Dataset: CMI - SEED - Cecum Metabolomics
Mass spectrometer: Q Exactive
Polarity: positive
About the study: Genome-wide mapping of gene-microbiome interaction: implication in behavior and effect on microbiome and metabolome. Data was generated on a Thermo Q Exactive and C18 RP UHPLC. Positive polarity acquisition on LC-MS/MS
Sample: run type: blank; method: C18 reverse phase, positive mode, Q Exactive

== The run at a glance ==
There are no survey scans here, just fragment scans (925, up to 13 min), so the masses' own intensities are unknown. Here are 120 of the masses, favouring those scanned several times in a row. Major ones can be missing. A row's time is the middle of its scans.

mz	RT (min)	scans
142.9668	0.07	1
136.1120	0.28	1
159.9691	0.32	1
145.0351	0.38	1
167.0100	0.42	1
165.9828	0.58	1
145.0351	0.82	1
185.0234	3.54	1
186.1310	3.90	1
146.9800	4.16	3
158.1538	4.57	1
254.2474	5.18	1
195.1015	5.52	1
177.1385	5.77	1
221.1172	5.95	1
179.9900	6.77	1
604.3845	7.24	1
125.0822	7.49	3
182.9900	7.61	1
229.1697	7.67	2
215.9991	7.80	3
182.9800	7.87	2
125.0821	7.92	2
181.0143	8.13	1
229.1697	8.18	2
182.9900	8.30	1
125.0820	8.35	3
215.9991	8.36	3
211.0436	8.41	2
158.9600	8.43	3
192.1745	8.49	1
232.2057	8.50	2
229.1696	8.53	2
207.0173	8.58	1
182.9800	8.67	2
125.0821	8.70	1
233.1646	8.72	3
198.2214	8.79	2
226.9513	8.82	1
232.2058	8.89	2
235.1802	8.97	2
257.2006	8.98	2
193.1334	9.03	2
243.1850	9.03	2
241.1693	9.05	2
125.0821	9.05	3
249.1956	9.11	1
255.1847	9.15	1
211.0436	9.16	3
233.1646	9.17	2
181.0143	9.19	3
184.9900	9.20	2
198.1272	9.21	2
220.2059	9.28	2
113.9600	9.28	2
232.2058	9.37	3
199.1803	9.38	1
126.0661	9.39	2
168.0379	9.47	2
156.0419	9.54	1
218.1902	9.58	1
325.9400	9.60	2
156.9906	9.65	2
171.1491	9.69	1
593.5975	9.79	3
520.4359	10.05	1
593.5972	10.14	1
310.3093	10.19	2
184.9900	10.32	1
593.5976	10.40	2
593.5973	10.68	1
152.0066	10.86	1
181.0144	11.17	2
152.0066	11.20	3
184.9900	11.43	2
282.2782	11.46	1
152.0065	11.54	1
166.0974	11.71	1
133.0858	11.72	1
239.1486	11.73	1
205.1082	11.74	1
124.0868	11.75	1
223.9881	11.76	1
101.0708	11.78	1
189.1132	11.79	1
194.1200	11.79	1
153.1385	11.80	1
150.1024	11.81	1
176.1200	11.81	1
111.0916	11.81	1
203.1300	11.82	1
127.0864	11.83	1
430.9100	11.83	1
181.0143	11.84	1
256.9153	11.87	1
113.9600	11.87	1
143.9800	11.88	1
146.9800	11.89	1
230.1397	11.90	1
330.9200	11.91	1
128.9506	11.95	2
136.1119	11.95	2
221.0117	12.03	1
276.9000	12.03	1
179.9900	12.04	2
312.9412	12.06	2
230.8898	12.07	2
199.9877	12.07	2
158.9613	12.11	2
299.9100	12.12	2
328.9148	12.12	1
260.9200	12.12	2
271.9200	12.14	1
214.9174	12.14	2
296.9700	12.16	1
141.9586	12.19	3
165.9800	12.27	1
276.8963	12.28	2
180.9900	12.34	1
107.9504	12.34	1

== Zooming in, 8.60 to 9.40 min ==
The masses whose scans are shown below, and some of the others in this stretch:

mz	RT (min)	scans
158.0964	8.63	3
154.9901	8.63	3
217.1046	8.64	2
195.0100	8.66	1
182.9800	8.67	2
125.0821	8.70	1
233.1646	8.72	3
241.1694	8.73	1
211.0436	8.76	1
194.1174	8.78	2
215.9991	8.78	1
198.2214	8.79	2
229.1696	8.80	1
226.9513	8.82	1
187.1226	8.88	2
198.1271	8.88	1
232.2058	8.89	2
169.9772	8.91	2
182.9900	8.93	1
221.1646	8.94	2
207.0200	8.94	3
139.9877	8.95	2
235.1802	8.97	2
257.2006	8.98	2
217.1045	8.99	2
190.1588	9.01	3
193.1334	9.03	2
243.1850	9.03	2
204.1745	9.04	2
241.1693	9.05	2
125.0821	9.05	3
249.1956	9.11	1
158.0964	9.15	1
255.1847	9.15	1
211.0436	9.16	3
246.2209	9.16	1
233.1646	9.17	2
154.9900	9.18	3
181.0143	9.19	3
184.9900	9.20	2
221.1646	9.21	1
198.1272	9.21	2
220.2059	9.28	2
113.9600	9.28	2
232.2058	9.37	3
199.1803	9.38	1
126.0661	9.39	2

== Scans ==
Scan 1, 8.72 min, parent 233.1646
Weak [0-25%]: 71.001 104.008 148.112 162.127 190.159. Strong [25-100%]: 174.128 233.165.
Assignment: Ion C14H21N2O+, likely [M+H]+ of C14H20N2O; structure open. Confidence 0.71.
Peak formulas, by exact mass:
- 233.165 C14H21N2O+ precursor
- 190.159 C13H20N+ (loss of HNCO)
- 174.128 C12H16N+ (loss of C2H5NO)
- 162.127 C11H16N+ (loss of C3H5NO)
- 148.112 C10H14N+ (loss of C4H7NO)

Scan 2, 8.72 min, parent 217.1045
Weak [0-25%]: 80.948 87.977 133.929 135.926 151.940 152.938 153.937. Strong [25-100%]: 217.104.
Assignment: Likely inorganic or metal-containing ion. Confidence 0.80.

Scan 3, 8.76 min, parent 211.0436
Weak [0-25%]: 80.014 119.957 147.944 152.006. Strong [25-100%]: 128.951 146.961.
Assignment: Likely inorganic or metal-containing ion. Confidence 0.80.

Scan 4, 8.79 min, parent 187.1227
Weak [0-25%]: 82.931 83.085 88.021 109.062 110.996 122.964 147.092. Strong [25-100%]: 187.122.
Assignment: No confident formula. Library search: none.

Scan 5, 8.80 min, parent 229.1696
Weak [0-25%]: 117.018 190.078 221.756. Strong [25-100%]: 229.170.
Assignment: Ion formula probably C15H21N2+. A better scan would help confirm this.

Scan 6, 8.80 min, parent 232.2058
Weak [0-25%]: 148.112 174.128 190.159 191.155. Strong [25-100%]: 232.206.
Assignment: Ion C16H26N+, likely [M+H]+ of C16H25N; structure open. Confidence 0.80.
Peak formulas, by exact mass:
- 232.206 C16H26N+ precursor
- 190.159 C13H20N+ (loss of C3H6)
- 174.128 C12H16N+ (loss of C4H10)
- 148.112 C10H14N+ (loss of C6H12)

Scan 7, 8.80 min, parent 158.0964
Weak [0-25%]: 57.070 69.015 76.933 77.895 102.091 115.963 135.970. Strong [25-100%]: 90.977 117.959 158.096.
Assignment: Likely inorganic or metal-containing ion. A better scan would help confirm this. Confidence 0.78.

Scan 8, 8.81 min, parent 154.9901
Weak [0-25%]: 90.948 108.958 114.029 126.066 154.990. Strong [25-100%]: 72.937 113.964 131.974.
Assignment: Likely inorganic or metal-containing ion. Confidence 0.80.

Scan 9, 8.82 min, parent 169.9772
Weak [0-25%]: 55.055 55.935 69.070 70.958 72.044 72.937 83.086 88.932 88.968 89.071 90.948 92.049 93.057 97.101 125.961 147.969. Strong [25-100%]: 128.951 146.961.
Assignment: Likely inorganic or metal-containing ion. Confidence 0.80.

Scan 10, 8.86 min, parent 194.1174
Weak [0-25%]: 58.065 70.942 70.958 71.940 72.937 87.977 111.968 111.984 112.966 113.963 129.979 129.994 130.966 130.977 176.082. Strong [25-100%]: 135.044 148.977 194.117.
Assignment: Ion C11H16NO2+, likely [M]+ of C11H16NO2; structure open.

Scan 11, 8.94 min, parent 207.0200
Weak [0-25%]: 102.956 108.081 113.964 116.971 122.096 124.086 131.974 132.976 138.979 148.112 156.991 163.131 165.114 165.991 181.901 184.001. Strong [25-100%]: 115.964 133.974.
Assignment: Likely inorganic or metal-containing ion. A better scan would help confirm this. Confidence 0.78.

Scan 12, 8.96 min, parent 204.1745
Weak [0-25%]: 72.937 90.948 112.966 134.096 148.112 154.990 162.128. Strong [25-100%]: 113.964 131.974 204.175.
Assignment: Ion formula probably C14H22N+. This spectrum alone may not be enough to confirm it. Much of the strong signal is not assigned to this ion.

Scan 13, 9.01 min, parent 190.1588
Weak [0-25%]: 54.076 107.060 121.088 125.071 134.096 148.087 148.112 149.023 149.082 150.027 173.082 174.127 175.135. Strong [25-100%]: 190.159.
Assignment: Ion formula C13H20N+; adduct and structure open.

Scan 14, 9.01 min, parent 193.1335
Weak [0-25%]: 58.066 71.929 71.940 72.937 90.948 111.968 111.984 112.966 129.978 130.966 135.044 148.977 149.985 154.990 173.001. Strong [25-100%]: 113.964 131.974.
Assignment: Ion formula probably C11H17N2O+. A better scan would help confirm this. Much of the strong signal is not assigned to this ion.

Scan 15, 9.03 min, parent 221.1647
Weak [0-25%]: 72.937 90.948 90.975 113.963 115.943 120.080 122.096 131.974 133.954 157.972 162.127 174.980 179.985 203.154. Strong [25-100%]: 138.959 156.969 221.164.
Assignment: Likely inorganic or metal-containing ion. Confidence 0.80.

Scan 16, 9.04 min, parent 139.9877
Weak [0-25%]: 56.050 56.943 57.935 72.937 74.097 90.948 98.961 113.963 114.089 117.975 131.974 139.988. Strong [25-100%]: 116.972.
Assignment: Reads as nickel adduct ion (NiC4H6N2+). Confidence 0.60.

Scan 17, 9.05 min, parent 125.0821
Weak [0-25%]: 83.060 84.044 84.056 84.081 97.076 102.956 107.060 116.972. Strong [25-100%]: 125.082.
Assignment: Ion formula probably C5H9N4+.

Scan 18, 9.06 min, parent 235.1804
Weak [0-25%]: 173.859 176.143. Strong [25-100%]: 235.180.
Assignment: Ion C14H23N2O+, likely [M+H]+ of C14H22N2O; structure open. A better scan would help confirm this. Confidence 0.72.
Peak formulas, by exact mass:
- 235.180 C14H23N2O+ precursor
- 176.143 C12H18N+ (loss of C2H5NO)

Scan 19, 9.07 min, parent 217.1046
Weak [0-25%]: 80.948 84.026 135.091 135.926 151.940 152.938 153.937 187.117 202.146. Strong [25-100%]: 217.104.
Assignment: Likely inorganic or metal-containing ion. Confidence 0.80.

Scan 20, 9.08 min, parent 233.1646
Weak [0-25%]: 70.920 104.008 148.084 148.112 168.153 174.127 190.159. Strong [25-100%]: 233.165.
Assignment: Ion C14H21N2O+, likely [M+H]+ of C14H20N2O; structure open. Confidence 0.76.
Peak formulas, by exact mass:
- 233.165 C14H21N2O+ precursor
- 190.159 C13H20N+ (loss of HNCO)
- 174.127 C12H16N+ (loss of C2H5NO)
- 148.112 C10H14N+ (loss of C4H7NO)

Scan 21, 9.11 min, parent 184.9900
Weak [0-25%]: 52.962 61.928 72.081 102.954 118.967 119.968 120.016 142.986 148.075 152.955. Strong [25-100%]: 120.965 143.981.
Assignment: Likely inorganic or metal-containing ion. Confidence 0.80.

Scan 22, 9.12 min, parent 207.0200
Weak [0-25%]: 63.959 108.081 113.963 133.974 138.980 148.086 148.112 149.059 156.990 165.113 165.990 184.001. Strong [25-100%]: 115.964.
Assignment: Likely inorganic or metal-containing ion. A better scan would help confirm this. Confidence 0.78.

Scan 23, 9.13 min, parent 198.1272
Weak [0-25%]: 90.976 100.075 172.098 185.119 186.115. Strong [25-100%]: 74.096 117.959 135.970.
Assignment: Ion formula C14H16N+; adduct and structure open. A better scan would help confirm this. Much of the strong signal is not assigned to this ion.

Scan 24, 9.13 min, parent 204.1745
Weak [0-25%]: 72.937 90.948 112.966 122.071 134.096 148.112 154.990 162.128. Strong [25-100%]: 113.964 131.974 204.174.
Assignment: Ion formula probably C14H22N+. This spectrum alone may not be enough to confirm it. Much of the strong signal is not assigned to this ion.

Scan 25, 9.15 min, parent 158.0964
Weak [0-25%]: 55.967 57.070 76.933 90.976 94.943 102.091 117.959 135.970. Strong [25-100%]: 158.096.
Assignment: Likely inorganic or metal-containing ion. A better scan would help confirm this. Confidence 0.78.

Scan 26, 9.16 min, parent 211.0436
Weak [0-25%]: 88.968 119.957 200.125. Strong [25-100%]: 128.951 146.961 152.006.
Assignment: Likely inorganic or metal-containing ion. Confidence 0.80.

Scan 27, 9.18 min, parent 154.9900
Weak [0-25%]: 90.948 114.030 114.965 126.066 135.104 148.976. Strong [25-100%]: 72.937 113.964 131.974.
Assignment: Likely inorganic or metal-containing ion. Confidence 0.80.

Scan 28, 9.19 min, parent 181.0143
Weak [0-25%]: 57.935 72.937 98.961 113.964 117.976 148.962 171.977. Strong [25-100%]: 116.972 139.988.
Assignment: Likely inorganic or metal-containing ion. Confidence 0.80.

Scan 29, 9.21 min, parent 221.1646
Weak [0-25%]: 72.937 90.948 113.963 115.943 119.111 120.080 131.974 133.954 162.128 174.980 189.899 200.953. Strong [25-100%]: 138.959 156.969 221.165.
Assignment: Likely inorganic or metal-containing ion. Confidence 0.80.

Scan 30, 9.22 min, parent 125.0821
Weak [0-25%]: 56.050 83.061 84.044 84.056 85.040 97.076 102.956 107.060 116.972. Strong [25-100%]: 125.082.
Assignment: Ion formula probably C5H9N4+.

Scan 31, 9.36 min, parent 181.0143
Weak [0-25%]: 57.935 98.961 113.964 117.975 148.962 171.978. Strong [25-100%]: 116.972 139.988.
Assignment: Likely inorganic or metal-containing ion. Confidence 0.80.

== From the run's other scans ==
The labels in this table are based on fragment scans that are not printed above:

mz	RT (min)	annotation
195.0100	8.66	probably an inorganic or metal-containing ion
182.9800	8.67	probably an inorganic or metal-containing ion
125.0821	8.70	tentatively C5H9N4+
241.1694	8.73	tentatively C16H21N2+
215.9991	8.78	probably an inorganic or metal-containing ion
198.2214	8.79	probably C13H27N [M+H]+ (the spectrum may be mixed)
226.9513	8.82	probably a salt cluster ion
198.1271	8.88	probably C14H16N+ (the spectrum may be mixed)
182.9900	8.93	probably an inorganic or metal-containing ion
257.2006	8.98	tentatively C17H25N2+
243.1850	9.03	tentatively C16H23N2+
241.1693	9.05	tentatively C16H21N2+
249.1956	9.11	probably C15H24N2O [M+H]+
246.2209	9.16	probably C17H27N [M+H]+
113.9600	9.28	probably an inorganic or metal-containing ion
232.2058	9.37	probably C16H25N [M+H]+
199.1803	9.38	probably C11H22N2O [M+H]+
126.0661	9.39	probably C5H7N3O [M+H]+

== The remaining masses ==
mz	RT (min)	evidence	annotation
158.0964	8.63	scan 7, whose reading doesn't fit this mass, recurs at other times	no label (perhaps background, or a peak's tail)
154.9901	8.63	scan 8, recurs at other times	probably an inorganic or metal-containing ion (perhaps background, or a peak's tail)
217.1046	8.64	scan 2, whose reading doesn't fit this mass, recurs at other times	no label (perhaps background, or a peak's tail)
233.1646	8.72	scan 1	probably C14H20N2O [M+H]+
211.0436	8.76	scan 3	probably an inorganic or metal-containing ion
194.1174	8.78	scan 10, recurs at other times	probably C11H16NO2 [M]+ (perhaps background, or a peak's tail)
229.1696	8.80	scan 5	tentatively C15H21N2+
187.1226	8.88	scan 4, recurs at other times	no label (perhaps background, or a peak's tail)
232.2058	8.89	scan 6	probably C16H25N [M+H]+
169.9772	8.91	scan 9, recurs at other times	probably an inorganic or metal-containing ion (perhaps background, or a peak's tail)
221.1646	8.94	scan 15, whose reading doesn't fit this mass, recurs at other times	no label (perhaps background, or a peak's tail)
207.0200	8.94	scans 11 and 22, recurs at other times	probably an inorganic or metal-containing ion (perhaps background, or a peak's tail)
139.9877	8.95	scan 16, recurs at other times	probably a nickel adduct ion (perhaps background, or a peak's tail)
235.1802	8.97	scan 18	probably C14H22N2O [M+H]+
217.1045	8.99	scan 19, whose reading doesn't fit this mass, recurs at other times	no label (perhaps background, or a peak's tail)
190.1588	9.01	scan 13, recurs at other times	probably C13H20N+ (perhaps background, or a peak's tail)
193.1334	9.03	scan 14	tentatively C11H17N2O+ (the spectrum may be mixed)
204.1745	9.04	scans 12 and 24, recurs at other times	tentatively C14H22N+ (the spectrum may be mixed) (perhaps background, or a peak's tail)
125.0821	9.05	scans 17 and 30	tentatively C5H9N4+
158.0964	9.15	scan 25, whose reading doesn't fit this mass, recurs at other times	no label (perhaps background, or a peak's tail)
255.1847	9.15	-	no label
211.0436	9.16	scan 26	probably an inorganic or metal-containing ion
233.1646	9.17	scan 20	probably C14H20N2O [M+H]+
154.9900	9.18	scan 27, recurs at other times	probably an inorganic or metal-containing ion (perhaps background, or a peak's tail)
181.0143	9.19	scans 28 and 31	probably an inorganic or metal-containing ion
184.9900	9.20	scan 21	probably an inorganic or metal-containing ion
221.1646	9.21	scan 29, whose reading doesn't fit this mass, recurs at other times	no label (perhaps background, or a peak's tail)
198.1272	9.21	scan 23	probably C14H16N+ (the spectrum may be mixed)
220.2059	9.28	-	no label